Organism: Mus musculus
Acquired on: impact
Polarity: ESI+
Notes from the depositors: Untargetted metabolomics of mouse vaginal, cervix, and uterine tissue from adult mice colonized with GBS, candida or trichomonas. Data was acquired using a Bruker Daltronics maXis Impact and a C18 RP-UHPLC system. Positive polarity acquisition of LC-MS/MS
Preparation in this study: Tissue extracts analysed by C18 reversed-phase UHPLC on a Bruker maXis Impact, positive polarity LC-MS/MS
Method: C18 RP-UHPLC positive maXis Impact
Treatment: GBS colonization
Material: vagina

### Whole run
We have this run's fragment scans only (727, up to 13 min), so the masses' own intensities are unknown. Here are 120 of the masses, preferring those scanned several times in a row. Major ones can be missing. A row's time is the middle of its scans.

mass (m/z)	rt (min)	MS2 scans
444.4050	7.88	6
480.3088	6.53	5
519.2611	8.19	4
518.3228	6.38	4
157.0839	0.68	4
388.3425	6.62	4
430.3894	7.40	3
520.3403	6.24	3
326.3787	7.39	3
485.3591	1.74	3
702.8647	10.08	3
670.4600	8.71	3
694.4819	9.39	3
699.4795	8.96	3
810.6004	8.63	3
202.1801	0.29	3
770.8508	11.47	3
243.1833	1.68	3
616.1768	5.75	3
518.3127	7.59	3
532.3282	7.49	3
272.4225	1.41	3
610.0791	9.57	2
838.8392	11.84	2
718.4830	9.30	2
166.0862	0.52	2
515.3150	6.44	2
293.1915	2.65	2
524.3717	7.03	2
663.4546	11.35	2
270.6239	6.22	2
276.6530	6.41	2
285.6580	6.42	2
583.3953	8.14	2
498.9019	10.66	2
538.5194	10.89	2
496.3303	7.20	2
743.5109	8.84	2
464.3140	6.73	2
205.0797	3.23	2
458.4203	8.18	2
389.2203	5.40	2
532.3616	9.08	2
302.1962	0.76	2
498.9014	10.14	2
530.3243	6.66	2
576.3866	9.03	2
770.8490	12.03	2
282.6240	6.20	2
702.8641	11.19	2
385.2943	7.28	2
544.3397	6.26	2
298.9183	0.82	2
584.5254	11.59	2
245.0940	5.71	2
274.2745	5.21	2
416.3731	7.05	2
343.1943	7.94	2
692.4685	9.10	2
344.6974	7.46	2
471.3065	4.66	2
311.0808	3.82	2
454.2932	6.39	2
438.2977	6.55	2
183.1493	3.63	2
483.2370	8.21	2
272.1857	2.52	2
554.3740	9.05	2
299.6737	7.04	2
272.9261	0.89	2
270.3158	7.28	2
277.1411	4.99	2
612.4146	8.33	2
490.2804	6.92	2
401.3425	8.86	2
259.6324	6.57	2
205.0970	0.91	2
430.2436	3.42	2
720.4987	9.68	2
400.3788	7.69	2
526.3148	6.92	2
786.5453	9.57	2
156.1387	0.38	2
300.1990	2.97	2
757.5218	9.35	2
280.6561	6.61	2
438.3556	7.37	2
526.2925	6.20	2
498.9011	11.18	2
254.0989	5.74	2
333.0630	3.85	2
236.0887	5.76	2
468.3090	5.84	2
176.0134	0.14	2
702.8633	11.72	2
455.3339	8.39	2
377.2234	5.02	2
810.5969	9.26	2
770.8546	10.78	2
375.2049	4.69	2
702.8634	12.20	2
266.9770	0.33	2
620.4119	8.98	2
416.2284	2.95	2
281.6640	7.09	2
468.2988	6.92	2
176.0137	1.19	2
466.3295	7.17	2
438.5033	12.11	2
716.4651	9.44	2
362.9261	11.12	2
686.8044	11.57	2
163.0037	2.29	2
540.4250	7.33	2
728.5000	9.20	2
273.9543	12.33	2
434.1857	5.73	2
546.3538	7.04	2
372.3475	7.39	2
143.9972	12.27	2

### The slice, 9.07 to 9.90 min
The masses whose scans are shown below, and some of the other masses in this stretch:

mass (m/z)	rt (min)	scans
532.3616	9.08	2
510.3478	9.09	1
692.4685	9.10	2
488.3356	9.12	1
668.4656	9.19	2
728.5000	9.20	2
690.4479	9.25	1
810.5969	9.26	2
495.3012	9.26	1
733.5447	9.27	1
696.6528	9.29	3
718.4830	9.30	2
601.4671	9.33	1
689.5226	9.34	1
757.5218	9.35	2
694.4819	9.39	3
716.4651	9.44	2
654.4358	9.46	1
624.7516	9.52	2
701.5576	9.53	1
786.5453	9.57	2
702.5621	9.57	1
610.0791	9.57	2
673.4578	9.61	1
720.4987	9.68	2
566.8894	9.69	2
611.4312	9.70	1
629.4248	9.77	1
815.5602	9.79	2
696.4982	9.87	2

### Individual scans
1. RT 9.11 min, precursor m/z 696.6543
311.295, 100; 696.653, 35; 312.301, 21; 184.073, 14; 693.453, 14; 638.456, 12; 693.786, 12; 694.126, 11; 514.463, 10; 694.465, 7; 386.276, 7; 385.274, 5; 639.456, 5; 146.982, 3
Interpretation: Ion formula probably C43H86NO5+. Estimated probability 0.61.
Peaks: 311.295: C20H39O2+; 696.653: C43H86NO5+ (precursor)
Candidates for C43H86NO5 [M]+, with the chance of each: 2-hydroxyethyl-methyl-bis(2-octadecanoyloxyethyl)azanium, CCCCCCCCCCCCCCCCCC(=O)OCC[N+](C)(CCO)CCOC(=O)CCCCCCCCCCCCCCCCC: 0.48; something else: 0.52

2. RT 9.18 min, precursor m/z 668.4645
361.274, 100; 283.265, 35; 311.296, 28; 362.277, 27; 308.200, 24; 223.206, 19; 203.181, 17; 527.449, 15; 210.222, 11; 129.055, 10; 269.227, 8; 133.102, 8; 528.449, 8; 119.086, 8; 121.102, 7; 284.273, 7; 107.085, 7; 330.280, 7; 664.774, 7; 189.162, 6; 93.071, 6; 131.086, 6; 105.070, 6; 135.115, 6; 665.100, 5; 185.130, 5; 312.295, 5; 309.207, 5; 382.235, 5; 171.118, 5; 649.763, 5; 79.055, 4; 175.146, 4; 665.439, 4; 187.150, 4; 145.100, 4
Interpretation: C37H67NO7P+; most likely C37H66NO7P as [M+H]+. No structure assigned. Estimated probability 0.90. Class: Glycerophospholipids.
Peaks: 79.055: C6H7+; 105.070: C8H9+; 107.085: C8H11+; 119.086: C9H11+; 121.102: C9H13+; 129.055: C6H9O3+; 131.086: C10H11+; 133.102: C10H13+; 171.118: C13H15+; 187.150: C14H19+; 203.181: C15H23+; 210.222: C14H28N+; 223.206: C15H27O+; 269.227: C20H29+; 283.265: C18H35O2+; 311.296: C20H39O2+; 330.280: C22H36NO+; 361.274: C23H37O3+; 382.235: C17H37NO6P+; 527.449: C35H59O3+

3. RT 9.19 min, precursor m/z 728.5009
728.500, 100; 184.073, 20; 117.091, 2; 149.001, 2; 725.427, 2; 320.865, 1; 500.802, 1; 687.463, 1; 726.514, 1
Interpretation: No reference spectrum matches. Tentative formulas, best first: C43H71NO6P+ 0.12.

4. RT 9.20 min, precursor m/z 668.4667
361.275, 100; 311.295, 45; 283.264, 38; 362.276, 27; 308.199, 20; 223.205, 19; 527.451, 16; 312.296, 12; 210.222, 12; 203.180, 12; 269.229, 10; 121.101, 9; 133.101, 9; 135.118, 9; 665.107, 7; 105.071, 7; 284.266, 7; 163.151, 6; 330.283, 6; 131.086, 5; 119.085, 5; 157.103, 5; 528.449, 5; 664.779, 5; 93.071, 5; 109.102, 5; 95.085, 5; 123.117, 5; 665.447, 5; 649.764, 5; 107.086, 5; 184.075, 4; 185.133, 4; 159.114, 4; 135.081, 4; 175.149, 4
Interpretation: C37H67NO7P+; most likely C37H66NO7P as [M+H]+. No structure assigned. Estimated probability 0.90. Class: Glycerophospholipids.
Peaks: 95.085: C7H11+; 105.071: C8H9+; 107.086: C8H11+; 109.102: C8H13+; 121.101: C9H13+; 123.117: C9H15+; 131.086: C10H11+; 133.101: C10H13+; 135.118: C10H15+; 185.133: C14H17+; 203.180: C15H23+; 210.222: C14H28N+; 223.205: C15H27O+; 283.264: C18H35O2+; 308.199: C14H31NO4P+; 311.295: C20H39O2+; 361.275: C23H37O3+

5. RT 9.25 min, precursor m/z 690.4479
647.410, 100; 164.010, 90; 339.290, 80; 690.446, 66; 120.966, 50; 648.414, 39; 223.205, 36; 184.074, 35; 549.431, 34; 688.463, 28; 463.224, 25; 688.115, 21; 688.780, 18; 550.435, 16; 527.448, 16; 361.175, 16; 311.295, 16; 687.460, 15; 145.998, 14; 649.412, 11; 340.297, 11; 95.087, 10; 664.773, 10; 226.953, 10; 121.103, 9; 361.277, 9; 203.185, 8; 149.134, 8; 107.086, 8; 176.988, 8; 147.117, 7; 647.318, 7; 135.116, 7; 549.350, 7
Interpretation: Appears at about the same time as scan 2, and the two masses fit one molecule, C37H66NO7P, as [M+H]+ there and [M+Na]+ here. That would make the ion C37H66NNaO7P+.
Peaks: 107.086: C8H11+; 145.998: C2H6NNaO3P+; 147.117: C11H15+; 149.134: C11H17+; 164.010: C2H8NNaO4P+; 311.295: C20H39O2+; 340.297: C22H39NNa+; 361.175: C15H31NaO6P+; 361.277: C23H37O3+; 463.224: C23H37NaO6P+; 549.350: C35H50O3P+; 647.410: C35H61NaO7P+; 690.446: C37H66NNaO7P+ (precursor)

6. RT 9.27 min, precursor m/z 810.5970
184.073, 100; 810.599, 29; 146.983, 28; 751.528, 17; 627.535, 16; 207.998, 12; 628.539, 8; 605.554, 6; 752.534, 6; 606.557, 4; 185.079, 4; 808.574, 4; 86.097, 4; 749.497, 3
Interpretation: Composition C44H86NNaO8P+; not identified further. Estimated probability 0.95. Class: Glycerophospholipids.
Peaks: 146.983: C2H5NaO4P+; 207.998: C3H8NNaO6P+; 605.554: C39H73O4+; 751.528: C41H77NaO8P+; 810.599: C44H86NNaO8P+ (precursor)

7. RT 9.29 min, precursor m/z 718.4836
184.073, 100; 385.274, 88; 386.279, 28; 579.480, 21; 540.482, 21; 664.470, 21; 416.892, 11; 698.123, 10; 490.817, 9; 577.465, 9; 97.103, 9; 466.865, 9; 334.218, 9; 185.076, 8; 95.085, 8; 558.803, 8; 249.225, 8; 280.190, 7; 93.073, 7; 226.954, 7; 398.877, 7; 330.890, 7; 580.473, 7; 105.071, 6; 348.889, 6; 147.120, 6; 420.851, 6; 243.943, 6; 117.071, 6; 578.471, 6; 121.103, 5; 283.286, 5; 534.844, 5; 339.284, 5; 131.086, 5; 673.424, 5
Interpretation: Precursor ion composition C41H69NO7P+; no structure assigned.
Peaks: 95.085: C7H11+; 105.071: C8H9+; 117.071: C9H9+; 131.086: C10H11+; 184.073: C5H15NO4P+; 280.190: C16H26NO3+; 334.218: C23H28NO+; 540.482: C36H62NO2+; 577.465: C39H61O3+; 578.471: C35H65NO3P+; 579.480: C39H63O3+; 664.470: C38H67NO6P+; 673.424: C39H62O7P+

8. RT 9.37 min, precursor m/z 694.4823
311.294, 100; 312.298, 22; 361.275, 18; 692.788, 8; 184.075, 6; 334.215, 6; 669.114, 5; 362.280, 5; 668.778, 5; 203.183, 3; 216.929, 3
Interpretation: Ion formula probably C39H69NO7P+. Estimated probability 0.56.
Peaks: 184.075: C5H15NO4P+; 311.294: C20H39O2+; 334.215: C16H33NO4P+; 361.275: C23H37O3+

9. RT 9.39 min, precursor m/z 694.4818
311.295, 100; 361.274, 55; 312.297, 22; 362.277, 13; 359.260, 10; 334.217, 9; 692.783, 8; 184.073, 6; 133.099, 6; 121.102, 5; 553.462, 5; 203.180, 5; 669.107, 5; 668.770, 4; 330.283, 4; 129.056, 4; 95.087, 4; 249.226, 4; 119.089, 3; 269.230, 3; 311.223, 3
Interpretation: Ion formula probably C39H69NO7P+. Estimated probability 0.56.
Peaks: 121.102: C9H13+; 203.180: C15H23+; 311.295: C20H39O2+; 359.260: C23H35O3+; 361.274: C23H37O3+

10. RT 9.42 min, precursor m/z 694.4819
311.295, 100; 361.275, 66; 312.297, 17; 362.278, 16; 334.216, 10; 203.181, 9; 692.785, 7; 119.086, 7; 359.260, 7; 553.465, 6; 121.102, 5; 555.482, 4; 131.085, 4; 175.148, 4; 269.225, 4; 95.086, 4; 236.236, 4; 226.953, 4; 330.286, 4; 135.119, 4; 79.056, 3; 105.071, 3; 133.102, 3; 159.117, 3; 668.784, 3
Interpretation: Ion formula probably C39H69NO7P+. Estimated probability 0.56.
Peaks: 95.086: C7H11+; 119.086: C9H11+; 121.102: C9H13+; 175.148: C13H19+; 203.181: C15H23+; 311.295: C20H39O2+; 334.216: C16H33NO4P+; 359.260: C23H35O3+; 361.275: C23H37O3+; 553.465: C37H61O3+; 555.482: C37H63O3+

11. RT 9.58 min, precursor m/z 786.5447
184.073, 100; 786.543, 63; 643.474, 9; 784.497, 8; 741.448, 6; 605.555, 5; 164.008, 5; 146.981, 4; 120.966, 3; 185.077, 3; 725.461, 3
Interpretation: Ion formula probably C46H77NO7P+. Another ion of the same compound would help confirm this. Estimated probability 0.81.
Peaks: 184.073: C5H15NO4P+; 605.555: C39H73O4+; 786.543: C46H77NO7P+ (precursor)

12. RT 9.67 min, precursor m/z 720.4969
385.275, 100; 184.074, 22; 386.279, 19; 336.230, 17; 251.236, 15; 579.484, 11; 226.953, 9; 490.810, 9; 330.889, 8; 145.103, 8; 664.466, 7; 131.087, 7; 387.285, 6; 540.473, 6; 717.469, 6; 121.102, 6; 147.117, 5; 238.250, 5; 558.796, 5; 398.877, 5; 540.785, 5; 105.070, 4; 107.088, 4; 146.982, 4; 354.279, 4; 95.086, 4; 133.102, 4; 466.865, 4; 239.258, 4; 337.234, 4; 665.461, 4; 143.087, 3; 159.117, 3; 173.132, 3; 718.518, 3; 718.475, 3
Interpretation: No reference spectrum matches. Formula: undetermined.

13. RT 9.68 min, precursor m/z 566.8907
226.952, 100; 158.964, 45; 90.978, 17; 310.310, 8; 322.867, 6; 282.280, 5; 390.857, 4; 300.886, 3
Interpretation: Likely salt cluster ion. Estimated probability 0.82.

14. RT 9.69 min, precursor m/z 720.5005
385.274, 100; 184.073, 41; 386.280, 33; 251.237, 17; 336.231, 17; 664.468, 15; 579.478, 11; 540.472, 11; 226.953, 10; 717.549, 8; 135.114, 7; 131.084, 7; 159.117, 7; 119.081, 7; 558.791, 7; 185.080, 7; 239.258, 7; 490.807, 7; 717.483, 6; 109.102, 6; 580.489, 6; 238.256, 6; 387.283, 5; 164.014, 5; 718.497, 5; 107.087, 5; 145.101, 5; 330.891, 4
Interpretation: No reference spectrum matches. Formula: undetermined.

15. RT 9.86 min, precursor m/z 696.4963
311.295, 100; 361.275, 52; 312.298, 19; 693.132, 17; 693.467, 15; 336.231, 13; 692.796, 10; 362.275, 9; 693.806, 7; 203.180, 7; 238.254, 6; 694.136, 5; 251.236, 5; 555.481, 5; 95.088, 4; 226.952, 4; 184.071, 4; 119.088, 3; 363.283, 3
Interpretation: Composition C39H71NO7P+; not identified further. Estimated probability 0.92. Class: Glycerophospholipids.
Peaks: 203.180: C15H23+; 238.254: C16H32N+; 311.295: C20H39O2+; 336.231: C16H35NO4P+; 361.275: C23H37O3+; 555.481: C37H63O3+

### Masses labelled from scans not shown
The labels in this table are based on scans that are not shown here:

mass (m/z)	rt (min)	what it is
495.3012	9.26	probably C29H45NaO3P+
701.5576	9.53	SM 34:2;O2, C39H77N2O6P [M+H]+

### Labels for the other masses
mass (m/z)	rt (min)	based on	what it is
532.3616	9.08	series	likely a PEG-type polymer or detergent, one of a series 44.026 Da apart in neutral mass
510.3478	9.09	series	likely a PEG-type polymer or detergent, one of a series 44.026 Da apart in neutral mass
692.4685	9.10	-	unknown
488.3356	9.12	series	likely a PEG-type polymer or detergent, one of a series 44.026 Da apart in neutral mass
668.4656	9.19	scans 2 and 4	probably C37H66NO7P [M+H]+
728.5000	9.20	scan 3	unknown
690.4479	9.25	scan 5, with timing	probably [M+Na]+ of the molecule that gives 668.4656 (C37H66NO7P)
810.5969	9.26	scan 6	C44H86NNaO8P+
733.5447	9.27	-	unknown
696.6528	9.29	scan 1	tentatively C43H86NO5+
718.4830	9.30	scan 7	C41H69NO7P+
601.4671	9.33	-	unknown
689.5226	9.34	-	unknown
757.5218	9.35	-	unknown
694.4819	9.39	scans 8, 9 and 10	tentatively C39H69NO7P+
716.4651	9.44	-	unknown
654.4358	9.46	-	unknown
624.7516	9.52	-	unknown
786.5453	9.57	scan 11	tentatively C46H77NO7P+
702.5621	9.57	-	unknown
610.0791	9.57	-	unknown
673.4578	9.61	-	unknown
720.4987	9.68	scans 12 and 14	unknown
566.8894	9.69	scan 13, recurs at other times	probably a salt cluster ion (perhaps background, or a peak's tail)
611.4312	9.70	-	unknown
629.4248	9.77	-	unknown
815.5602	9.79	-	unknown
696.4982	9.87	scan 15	C39H71NO7P+

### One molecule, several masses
- At 9.19 min, 2 masses probably come from one molecule, C37H66NO7P: 668.4656 [M+H]+ and 690.4479 [M+Na]+.